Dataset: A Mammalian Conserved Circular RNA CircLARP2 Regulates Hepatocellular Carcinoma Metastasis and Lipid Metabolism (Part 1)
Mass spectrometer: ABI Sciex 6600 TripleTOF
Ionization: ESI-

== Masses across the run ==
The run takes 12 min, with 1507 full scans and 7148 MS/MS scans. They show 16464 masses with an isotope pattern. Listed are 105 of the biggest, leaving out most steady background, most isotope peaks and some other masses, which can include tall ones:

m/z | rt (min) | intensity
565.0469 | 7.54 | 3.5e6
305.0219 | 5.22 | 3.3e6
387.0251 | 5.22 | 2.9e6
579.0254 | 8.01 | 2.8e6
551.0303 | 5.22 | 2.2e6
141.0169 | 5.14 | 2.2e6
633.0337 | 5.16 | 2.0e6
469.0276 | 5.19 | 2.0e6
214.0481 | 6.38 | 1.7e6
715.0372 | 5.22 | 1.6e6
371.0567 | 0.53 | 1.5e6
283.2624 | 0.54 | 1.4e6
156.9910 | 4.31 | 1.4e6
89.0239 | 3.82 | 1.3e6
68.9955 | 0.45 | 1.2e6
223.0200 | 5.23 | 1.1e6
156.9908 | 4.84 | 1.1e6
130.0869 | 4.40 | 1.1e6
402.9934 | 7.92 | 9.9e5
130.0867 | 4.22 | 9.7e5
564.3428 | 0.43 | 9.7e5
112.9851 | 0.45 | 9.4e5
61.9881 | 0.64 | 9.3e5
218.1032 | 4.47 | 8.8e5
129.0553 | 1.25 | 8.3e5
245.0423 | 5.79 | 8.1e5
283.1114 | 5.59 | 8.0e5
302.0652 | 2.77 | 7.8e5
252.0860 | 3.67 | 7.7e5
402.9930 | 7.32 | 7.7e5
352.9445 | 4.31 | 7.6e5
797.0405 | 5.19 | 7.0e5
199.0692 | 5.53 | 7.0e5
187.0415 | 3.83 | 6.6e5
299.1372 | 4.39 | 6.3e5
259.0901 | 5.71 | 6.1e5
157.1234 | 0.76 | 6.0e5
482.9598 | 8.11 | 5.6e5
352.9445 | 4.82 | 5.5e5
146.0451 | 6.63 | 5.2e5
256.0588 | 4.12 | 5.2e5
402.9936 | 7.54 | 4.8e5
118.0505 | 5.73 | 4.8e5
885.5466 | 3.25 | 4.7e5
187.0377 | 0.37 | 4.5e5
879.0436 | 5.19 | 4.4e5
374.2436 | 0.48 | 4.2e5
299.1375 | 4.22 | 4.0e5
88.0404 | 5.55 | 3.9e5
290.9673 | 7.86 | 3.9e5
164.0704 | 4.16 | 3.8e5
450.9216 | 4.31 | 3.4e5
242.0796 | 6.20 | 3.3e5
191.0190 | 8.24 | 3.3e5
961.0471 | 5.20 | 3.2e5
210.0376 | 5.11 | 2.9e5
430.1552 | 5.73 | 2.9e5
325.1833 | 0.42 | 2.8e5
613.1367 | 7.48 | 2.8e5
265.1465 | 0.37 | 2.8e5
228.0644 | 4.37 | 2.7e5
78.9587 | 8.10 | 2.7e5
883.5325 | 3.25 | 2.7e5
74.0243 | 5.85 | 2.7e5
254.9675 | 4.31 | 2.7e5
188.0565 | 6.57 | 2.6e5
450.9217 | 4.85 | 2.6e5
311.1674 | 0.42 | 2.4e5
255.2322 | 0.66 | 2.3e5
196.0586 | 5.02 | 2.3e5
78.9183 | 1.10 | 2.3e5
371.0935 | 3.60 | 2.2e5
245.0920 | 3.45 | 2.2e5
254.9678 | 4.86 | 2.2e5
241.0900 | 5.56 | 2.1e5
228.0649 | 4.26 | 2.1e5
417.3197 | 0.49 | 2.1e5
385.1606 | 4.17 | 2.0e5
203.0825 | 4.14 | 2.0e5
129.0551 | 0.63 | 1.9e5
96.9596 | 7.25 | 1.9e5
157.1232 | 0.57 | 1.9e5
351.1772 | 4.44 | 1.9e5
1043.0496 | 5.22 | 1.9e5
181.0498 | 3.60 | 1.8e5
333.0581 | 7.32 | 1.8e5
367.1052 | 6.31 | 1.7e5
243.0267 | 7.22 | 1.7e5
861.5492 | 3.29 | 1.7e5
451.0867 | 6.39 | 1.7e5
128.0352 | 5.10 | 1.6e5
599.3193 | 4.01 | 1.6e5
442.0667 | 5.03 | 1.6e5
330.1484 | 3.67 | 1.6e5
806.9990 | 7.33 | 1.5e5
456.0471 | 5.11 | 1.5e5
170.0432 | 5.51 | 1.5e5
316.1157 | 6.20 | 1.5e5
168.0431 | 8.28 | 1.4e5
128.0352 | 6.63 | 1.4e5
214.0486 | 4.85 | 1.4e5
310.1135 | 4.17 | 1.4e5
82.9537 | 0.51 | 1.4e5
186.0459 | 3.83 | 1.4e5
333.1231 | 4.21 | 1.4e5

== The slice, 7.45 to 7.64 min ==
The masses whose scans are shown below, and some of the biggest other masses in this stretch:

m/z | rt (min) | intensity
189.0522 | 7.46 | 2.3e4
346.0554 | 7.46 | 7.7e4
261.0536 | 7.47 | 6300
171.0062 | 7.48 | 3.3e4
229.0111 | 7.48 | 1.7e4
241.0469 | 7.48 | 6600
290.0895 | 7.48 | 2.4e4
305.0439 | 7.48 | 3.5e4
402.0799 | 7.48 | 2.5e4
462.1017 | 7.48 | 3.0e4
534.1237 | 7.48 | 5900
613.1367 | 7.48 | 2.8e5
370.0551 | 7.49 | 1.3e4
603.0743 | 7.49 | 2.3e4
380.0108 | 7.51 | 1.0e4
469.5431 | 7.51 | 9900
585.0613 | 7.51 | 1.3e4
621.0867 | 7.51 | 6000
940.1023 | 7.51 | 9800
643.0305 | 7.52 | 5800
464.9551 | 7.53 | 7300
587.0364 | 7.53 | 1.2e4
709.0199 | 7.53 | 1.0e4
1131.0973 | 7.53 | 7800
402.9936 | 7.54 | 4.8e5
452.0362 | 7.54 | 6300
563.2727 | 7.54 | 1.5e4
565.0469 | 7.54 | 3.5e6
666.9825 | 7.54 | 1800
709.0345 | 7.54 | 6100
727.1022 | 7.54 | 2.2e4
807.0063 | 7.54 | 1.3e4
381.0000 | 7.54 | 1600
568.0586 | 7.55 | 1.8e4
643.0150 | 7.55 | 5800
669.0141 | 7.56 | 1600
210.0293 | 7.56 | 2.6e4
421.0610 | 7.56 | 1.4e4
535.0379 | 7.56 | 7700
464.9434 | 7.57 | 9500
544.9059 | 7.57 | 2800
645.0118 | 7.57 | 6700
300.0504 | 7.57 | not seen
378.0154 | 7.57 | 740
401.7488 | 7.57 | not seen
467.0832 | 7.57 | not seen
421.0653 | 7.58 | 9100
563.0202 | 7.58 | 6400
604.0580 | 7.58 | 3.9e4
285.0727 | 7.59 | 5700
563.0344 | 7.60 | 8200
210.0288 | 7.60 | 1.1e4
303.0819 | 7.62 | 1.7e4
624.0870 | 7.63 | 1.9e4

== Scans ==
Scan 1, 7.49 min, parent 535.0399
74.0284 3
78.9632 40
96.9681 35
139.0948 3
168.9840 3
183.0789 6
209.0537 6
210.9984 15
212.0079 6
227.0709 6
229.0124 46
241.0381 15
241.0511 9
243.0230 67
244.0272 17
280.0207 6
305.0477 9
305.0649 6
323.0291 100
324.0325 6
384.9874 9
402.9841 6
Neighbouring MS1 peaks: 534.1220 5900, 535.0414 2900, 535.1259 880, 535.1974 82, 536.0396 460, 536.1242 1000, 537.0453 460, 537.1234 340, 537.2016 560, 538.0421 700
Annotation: Ion C14H21N2O16P2-, likely [M-H]- of C14H22N2O16P2; structure open. Confidence 0.92. Class: Pyrimidine nucleotides. This scan alone may not settle the call.
Annotated peaks:
  280.0207: C8H11NO8P-
  212.0079: CH12NO7P2-
  96.9681: H2O4P-

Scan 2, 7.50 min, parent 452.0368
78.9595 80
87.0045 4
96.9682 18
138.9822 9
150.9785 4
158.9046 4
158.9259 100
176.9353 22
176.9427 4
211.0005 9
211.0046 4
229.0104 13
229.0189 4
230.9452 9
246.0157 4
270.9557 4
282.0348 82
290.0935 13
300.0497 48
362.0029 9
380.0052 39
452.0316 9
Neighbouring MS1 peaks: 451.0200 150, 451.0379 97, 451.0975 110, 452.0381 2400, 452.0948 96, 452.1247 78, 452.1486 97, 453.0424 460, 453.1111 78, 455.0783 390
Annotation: Reads as inorganic or metal-containing ion. This scan alone may not settle the call. Confidence 0.77.

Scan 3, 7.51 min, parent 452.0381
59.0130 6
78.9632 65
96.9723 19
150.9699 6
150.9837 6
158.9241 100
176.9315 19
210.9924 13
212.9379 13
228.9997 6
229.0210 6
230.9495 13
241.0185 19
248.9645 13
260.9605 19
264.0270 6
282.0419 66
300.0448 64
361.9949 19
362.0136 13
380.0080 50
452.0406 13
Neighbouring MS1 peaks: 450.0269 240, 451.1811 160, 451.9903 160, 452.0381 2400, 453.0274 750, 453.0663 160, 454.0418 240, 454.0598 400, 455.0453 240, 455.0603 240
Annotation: Reads as inorganic or metal-containing ion. This scan alone may not settle the call. Confidence 0.72.

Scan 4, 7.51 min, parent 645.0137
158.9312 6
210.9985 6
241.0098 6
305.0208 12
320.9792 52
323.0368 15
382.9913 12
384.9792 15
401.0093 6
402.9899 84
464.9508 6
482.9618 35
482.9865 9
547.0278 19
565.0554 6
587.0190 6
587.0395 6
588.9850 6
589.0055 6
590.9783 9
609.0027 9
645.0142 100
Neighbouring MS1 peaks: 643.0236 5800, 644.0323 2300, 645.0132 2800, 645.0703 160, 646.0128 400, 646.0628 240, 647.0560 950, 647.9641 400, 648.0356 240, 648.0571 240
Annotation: Ion C15H24N2O20P3-, likely [M-H]- of C15H25N2O20P3; structure open. This scan alone may not settle the call. Confidence 0.71.
Chance of each structure for C15H25N2O20P3 [M-H]-:
  O=c1ccn(C2OC(COP(=O)(O)OP(=O)(O)OP(=O)(O)OC3OC(CO)C(O)C(O)C3O)C(O)C2O)c(=O)[nH]1, p=0.24
  O=c1ccn(C2OC(COP(=O)(O)OP(=O)(O)OC3OC(COP(=O)(O)O)C(O)C(O)C3O)C(O)C2O)c(=O)[nH]1 (in silico), p=0.03
  other, p=0.73
Annotated peaks:
  645.0142: precursor
  590.9783: C15H18N2O17P3- (loss of 3 H2O)
  588.9850: C12H20N2O19P3- (loss of C3H4O)
  482.9618: C9H14N2O15P3-
  464.9508: C9H12N2O14P3-

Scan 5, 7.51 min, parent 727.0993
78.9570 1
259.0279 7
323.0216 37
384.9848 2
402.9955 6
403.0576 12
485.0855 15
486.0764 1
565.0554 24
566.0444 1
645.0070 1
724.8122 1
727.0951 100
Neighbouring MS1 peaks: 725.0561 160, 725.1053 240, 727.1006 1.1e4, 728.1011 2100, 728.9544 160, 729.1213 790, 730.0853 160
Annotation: [M-H]- of C21H34N2O22P2; a weak lead is O=c1ccn(C2OC(COP(=O)(O)OP(=O)(O)OC3OC(CO)C(OC4OC(CO)C(O)C(O)C4O)C(O)C3O)C(O)C2O)c(=O)[nH]1 or something close to it. Confidence 0.53.
Chance of each structure for C21H34N2O22P2 [M-H]-:
  O=c1ccn(C2OC(COP(=O)(O)OP(=O)(O)OC3OC(CO)C(OC4OC(CO)C(O)C(O)C4O)C(O)C3O)C(O)C2O)c(=O)[nH]1, p=0.34
  O=c1ccn(C2OC(COP(=O)(OC3OC(CO)C(O)C(O)C3O)OP(=O)(O)OC3OC(CO)C(O)C(O)C3O)C(O)C2O)c(=O)[nH]1 (in silico), p=0.04
  O=c1nc(OC2OC(CO)C(O)C(O)C2O)ccn1C1OC(COP(=O)(O)OP(=O)(O)OC2OC(CO)C(O)C(O)C2O)C(O)C1O (in silico), p=0.04
  other, p=0.58

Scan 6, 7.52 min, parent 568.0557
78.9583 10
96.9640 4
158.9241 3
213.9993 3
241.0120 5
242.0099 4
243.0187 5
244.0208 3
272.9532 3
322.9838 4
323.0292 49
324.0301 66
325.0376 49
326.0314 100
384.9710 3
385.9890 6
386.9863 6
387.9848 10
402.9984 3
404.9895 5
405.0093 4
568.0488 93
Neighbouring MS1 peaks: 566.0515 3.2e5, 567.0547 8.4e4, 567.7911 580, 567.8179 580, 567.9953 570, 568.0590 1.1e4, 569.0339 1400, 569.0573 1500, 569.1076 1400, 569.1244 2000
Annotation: Tentative formulas, best first: C15H23NO20P- 0.40. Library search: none.

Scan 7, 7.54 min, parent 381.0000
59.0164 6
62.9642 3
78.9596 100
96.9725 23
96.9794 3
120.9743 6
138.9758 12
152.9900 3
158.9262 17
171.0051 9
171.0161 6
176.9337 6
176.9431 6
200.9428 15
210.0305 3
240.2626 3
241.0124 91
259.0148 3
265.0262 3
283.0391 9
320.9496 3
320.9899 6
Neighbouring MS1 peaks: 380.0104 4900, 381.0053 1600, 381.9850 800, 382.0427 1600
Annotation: Ion C8H15O13P2-, likely [M-H]- of C8H16O13P2; structure open. Confidence 0.87.
Annotated peaks:
  241.0124: C6H10O8P-
  200.9428: C2H2O9P-
  171.0051: C3H8O6P-
  78.9596: O3P-

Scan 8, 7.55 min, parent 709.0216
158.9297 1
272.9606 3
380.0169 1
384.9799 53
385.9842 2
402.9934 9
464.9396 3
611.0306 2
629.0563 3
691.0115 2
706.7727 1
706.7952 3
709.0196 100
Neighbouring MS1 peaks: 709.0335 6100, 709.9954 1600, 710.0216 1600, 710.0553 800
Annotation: Ion C18H24N4O20P3-, likely [M-H]- of C18H25N4O20P3; structure open. Confidence 0.83. Class: Pyrimidine nucleotides.
Chance of each structure for C18H25N4O20P3 [M-H]-:
  O=c1ccn(C2OC(COP(=O)(O)OP(=O)(O)OP(=O)(O)OCC3OC(n4ccc(=O)[nH]c4=O)C(O)C3O)C(O)C2O)c(=O)[nH]1, p=0.28
  O=c1ccn(C2OC(COP(=O)(O)OC3C(COP(=O)(O)O)OC(n4ccc(=O)[nH]c4=O)C3O)C(OP(=O)(O)O)C2O)c(=O)[nH]1, p=0.15
  O=c1ccn(C2OC(COP(=O)(OCC3OC(n4ccc(=O)[nH]c4=O)C(O)C3O)OP(=O)(O)OP(=O)(O)O)C(O)C2O)c(=O)[nH]1, p=0.10
  O=c1ccn(C2OC(COP(=O)(O)OC3C(CO)OC(n4ccc(=O)[nH]c4=O)C3OP(=O)(O)OP(=O)(O)O)C(O)C2O)c(=O)[nH]1, p=0.06
  O=c1ccn(C2OC(COP(=O)(O)OP(=O)(O)OC3C(COP(=O)(O)O)OC(n4ccc(=O)[nH]c4=O)C3O)C(O)C2O)c(=O)[nH]1 (in silico), p=0.04
  other, p=0.37
Annotated peaks:
  709.0196: precursor
  691.0115: C18H22N4O19P3- (loss of H2O)
  629.0563: C18H23N4O17P2- (loss of HPO3)

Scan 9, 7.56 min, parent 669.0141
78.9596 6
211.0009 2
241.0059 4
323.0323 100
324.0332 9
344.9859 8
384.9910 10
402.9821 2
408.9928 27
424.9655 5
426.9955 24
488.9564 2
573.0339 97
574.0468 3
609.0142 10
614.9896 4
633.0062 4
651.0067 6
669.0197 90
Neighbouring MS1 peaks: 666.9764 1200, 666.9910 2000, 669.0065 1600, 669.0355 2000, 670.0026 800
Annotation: Tentative formulas, best first: C25H18O20P- 0.42; C18H22O25P- 0.11. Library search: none.

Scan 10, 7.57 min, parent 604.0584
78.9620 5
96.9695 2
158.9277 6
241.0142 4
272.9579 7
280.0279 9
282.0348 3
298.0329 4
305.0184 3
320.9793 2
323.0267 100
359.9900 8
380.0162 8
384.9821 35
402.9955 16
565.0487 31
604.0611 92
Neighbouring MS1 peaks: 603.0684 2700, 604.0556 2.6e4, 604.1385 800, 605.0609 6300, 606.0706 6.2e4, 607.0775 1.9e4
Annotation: Ion C17H24N3O17P2-, likely [M-H]- of C17H25N3O17P2; structure open. This scan alone may not settle the call. Confidence 0.72.
Chance of each structure for C17H25N3O17P2 [M-H]-:
  CC(=O)NC1C(OP(=O)(O)OP(=O)(O)OCC2OC(n3ccc(=O)[nH]c3=O)C(O)C2O)OC(C=O)C(O)C1O, p=0.31
  other, p=0.69
Annotated peaks:
  604.0611: precursor
  565.0487: C15H23N2O17P2- (loss of C2HN)

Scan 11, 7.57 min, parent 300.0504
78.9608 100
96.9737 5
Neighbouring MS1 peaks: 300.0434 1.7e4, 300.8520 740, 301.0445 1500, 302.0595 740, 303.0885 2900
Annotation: The ion is C8H15NO9P-. This scan alone may not settle the call. Some main peaks are unassigned, so the spectrum may be mixed.

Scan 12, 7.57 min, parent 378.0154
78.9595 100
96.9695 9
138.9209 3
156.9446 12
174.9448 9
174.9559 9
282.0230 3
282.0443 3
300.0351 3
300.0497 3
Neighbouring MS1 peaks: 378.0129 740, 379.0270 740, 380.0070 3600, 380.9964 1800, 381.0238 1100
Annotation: Reads as inorganic or metal-containing ion. Confidence 0.65.

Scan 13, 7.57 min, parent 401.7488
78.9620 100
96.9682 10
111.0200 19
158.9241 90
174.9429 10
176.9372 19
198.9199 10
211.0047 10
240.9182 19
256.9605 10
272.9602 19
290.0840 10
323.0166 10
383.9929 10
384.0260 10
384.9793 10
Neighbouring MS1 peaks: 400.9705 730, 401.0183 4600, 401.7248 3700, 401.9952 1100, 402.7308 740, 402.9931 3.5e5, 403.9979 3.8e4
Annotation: Reads as inorganic or metal-containing ion. Confidence 0.65.

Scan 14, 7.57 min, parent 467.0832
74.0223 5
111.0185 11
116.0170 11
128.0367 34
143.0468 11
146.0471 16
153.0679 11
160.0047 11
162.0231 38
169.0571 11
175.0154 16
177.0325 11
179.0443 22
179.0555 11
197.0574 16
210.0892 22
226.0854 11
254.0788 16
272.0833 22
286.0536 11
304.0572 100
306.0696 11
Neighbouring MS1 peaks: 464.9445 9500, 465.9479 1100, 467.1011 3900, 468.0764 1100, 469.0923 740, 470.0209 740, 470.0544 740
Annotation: By mass alone: 111.0185 C4H3N2O2-. Tentative formulas, best first: C14H20N4O12P- 0.14. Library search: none.

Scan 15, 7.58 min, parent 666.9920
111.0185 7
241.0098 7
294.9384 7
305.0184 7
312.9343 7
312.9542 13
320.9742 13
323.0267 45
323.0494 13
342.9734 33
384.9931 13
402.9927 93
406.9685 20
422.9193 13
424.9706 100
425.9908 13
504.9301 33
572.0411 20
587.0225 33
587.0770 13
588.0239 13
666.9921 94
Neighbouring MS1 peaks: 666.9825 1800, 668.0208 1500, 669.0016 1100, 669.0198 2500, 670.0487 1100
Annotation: Best ion formula, uncertain: C15H23N2NaO20P3-. Another ion of the same compound would help confirm this. Confidence 0.63.

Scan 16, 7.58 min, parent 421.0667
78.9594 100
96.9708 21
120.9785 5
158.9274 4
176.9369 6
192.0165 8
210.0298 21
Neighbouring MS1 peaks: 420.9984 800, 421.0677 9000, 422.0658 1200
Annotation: Reads as inorganic or metal-containing ion. Confidence 0.80.

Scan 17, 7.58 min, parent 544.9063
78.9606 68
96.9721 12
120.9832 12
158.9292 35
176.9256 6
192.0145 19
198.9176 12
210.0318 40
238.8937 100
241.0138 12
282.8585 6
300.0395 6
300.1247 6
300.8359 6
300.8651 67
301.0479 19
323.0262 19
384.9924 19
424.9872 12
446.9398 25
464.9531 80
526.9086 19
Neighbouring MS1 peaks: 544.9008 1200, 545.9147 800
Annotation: Reads as inorganic or metal-containing ion. Confidence 0.65.

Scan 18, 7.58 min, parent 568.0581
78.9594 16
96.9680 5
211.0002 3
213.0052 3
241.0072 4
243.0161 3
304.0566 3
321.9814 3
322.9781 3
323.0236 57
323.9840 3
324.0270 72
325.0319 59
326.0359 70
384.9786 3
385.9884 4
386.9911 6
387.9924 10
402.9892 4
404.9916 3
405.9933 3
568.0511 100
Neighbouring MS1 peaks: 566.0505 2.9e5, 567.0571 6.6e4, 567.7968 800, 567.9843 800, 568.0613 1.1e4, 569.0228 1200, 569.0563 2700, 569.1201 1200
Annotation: Losses from the precursor: C6H12O6 to 387.9924. Tentative formulas, best first: C15H23NO20P- 0.10. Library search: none.

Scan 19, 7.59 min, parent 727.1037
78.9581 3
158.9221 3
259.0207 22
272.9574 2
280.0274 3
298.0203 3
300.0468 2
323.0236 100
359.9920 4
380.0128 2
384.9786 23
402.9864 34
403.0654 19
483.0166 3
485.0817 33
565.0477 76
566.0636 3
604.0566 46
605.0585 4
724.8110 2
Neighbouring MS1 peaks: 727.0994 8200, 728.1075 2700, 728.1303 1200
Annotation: [M-H]- of C21H34N2O22P2; a weak lead is O=c1ccn(C2OC(COP(=O)(O)OP(=O)(O)OC3OC(CO)C(OC4OC(CO)C(O)C(O)C4O)C(O)C3O)C(O)C2O)c(=O)[nH]1 or something close to it. Confidence 0.52.
Chance of each structure for C21H34N2O22P2 [M-H]-:
  O=c1ccn(C2OC(COP(=O)(O)OP(=O)(O)OC3OC(CO)C(OC4OC(CO)C(O)C(O)C4O)C(O)C3O)C(O)C2O)c(=O)[nH]1, p=0.34
  O=c1ccn(C2OC(COP(=O)(OC3OC(CO)C(O)C(O)C3O)OP(=O)(O)OC3OC(CO)C(O)C(O)C3O)C(O)C2O)c(=O)[nH]1 (in silico), p=0.04
  O=c1nc(OC2OC(CO)C(O)C(O)C2O)ccn1C1OC(COP(=O)(O)OP(=O)(O)OC2OC(CO)C(O)C(O)C2O)C(O)C1O (in silico), p=0.04
  other, p=0.58
Annotated peaks:
  565.0477: C15H23N2O17P2-

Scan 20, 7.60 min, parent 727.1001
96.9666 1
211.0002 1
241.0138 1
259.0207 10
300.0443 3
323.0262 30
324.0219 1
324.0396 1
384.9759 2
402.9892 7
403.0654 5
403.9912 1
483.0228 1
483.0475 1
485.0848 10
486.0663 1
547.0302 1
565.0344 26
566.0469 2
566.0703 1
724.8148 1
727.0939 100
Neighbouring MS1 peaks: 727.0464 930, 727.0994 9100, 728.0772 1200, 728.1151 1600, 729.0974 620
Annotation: [M-H]- of C21H34N2O22P2; a weak lead is O=c1ccn(C2OC(COP(=O)(O)OP(=O)(O)OC3OC(CO)C(OC4OC(CO)C(O)C(O)C4O)C(O)C3O)C(O)C2O)c(=O)[nH]1 or something close to it. This scan alone may not settle the call. Confidence 0.52.
Chance of each structure for C21H34N2O22P2 [M-H]-:
  O=c1ccn(C2OC(COP(=O)(O)OP(=O)(O)OC3OC(CO)C(OC4OC(CO)C(O)C(O)C4O)C(O)C3O)C(O)C2O)c(=O)[nH]1, p=0.28
  O=c1ccn(C2OC(COP(=O)(OC3OC(CO)C(O)C(O)C3O)OP(=O)(O)OC3OC(CO)C(O)C(O)C3O)C(O)C2O)c(=O)[nH]1 (in silico), p=0.03
  O=c1nc(OC2OC(CO)C(O)C(O)C2O)ccn1C1OC(COP(=O)(O)OP(=O)(O)OC2OC(CO)C(O)C(O)C2O)C(O)C1O (in silico), p=0.03
  other, p=0.66
Annotated peaks:
  727.0939: precursor
  300.0443: C15H11NO4P-

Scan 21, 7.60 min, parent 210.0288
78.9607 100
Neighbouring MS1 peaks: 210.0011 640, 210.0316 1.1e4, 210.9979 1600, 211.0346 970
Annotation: Best ion formula, uncertain: C4H9N3O5P-. Another ion of the same compound would help confirm this. Some main peaks are unassigned, so the spectrum may be mixed.

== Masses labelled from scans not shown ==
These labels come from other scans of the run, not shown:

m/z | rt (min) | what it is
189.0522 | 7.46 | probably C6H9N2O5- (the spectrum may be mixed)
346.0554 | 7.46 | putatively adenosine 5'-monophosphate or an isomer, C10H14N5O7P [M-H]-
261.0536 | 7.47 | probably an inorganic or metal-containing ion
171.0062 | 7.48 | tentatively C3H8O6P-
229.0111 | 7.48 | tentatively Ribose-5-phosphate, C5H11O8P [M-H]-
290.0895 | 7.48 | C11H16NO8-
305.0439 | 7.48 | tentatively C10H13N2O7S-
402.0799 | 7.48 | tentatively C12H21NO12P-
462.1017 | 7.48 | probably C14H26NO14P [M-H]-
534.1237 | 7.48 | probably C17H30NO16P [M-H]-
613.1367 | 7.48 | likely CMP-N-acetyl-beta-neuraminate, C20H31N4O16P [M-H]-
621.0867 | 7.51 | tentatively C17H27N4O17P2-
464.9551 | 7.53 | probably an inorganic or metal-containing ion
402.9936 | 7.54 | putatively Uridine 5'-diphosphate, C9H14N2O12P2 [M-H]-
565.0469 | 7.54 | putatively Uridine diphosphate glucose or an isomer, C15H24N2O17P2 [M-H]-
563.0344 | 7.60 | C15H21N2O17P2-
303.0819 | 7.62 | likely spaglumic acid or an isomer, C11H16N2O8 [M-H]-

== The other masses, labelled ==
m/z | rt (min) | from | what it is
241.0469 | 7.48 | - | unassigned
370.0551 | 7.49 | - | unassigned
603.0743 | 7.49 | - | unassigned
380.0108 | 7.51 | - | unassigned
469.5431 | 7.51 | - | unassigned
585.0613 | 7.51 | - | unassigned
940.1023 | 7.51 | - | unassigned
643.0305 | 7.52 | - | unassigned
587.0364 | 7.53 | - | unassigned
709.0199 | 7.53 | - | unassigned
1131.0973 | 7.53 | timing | probably [2M-H]- of the molecule that gives 565.0469 (putatively Uridine diphosphate glucose or an isomer)
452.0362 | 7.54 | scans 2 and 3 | probably an inorganic or metal-containing ion
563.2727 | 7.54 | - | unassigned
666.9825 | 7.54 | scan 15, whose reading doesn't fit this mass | unassigned
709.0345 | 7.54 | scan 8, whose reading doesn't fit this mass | unassigned
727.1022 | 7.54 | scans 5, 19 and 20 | tentatively O=c1ccn(C2OC(COP(=O)(O)OP(=O)(O)OC3OC(CO)C(OC4OC(CO)C(O)C(O)C4O)C(O)C3O)C(O)C2O)c(=O)[nH]1 or an isomer, C21H34N2O22P2 [M-H]-
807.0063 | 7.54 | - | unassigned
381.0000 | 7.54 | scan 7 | probably C8H16O13P2 [M-H]-
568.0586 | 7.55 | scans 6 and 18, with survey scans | probably an isotope peak of 565.0469
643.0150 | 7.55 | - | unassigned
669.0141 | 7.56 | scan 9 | unassigned
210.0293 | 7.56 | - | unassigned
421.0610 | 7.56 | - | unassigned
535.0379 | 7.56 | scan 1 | probably C14H22N2O16P2 [M-H]-
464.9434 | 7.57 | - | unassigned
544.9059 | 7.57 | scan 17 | probably an inorganic or metal-containing ion
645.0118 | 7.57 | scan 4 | probably C15H25N2O20P3 [M-H]-
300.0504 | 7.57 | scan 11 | probably C8H15NO9P- (the spectrum may be mixed) (not in the survey scan, so doubtful)
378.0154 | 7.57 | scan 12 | probably an inorganic or metal-containing ion
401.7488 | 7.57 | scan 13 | probably an inorganic or metal-containing ion (not in the survey scan, so doubtful)
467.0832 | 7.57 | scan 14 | unassigned
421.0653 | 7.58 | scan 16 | probably an inorganic or metal-containing ion
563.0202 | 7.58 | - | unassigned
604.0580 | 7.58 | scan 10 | probably C17H25N3O17P2 [M-H]-
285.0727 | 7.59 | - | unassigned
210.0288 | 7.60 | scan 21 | tentatively C4H9N3O5P- (the spectrum may be mixed)
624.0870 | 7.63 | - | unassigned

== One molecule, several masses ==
- At 7.54 min, 2 masses probably come from one molecule, putatively Uridine diphosphate glucose or an isomer (C15H24N2O17P2): 565.0469 [M-H]- and 1131.0973 [2M-H]-.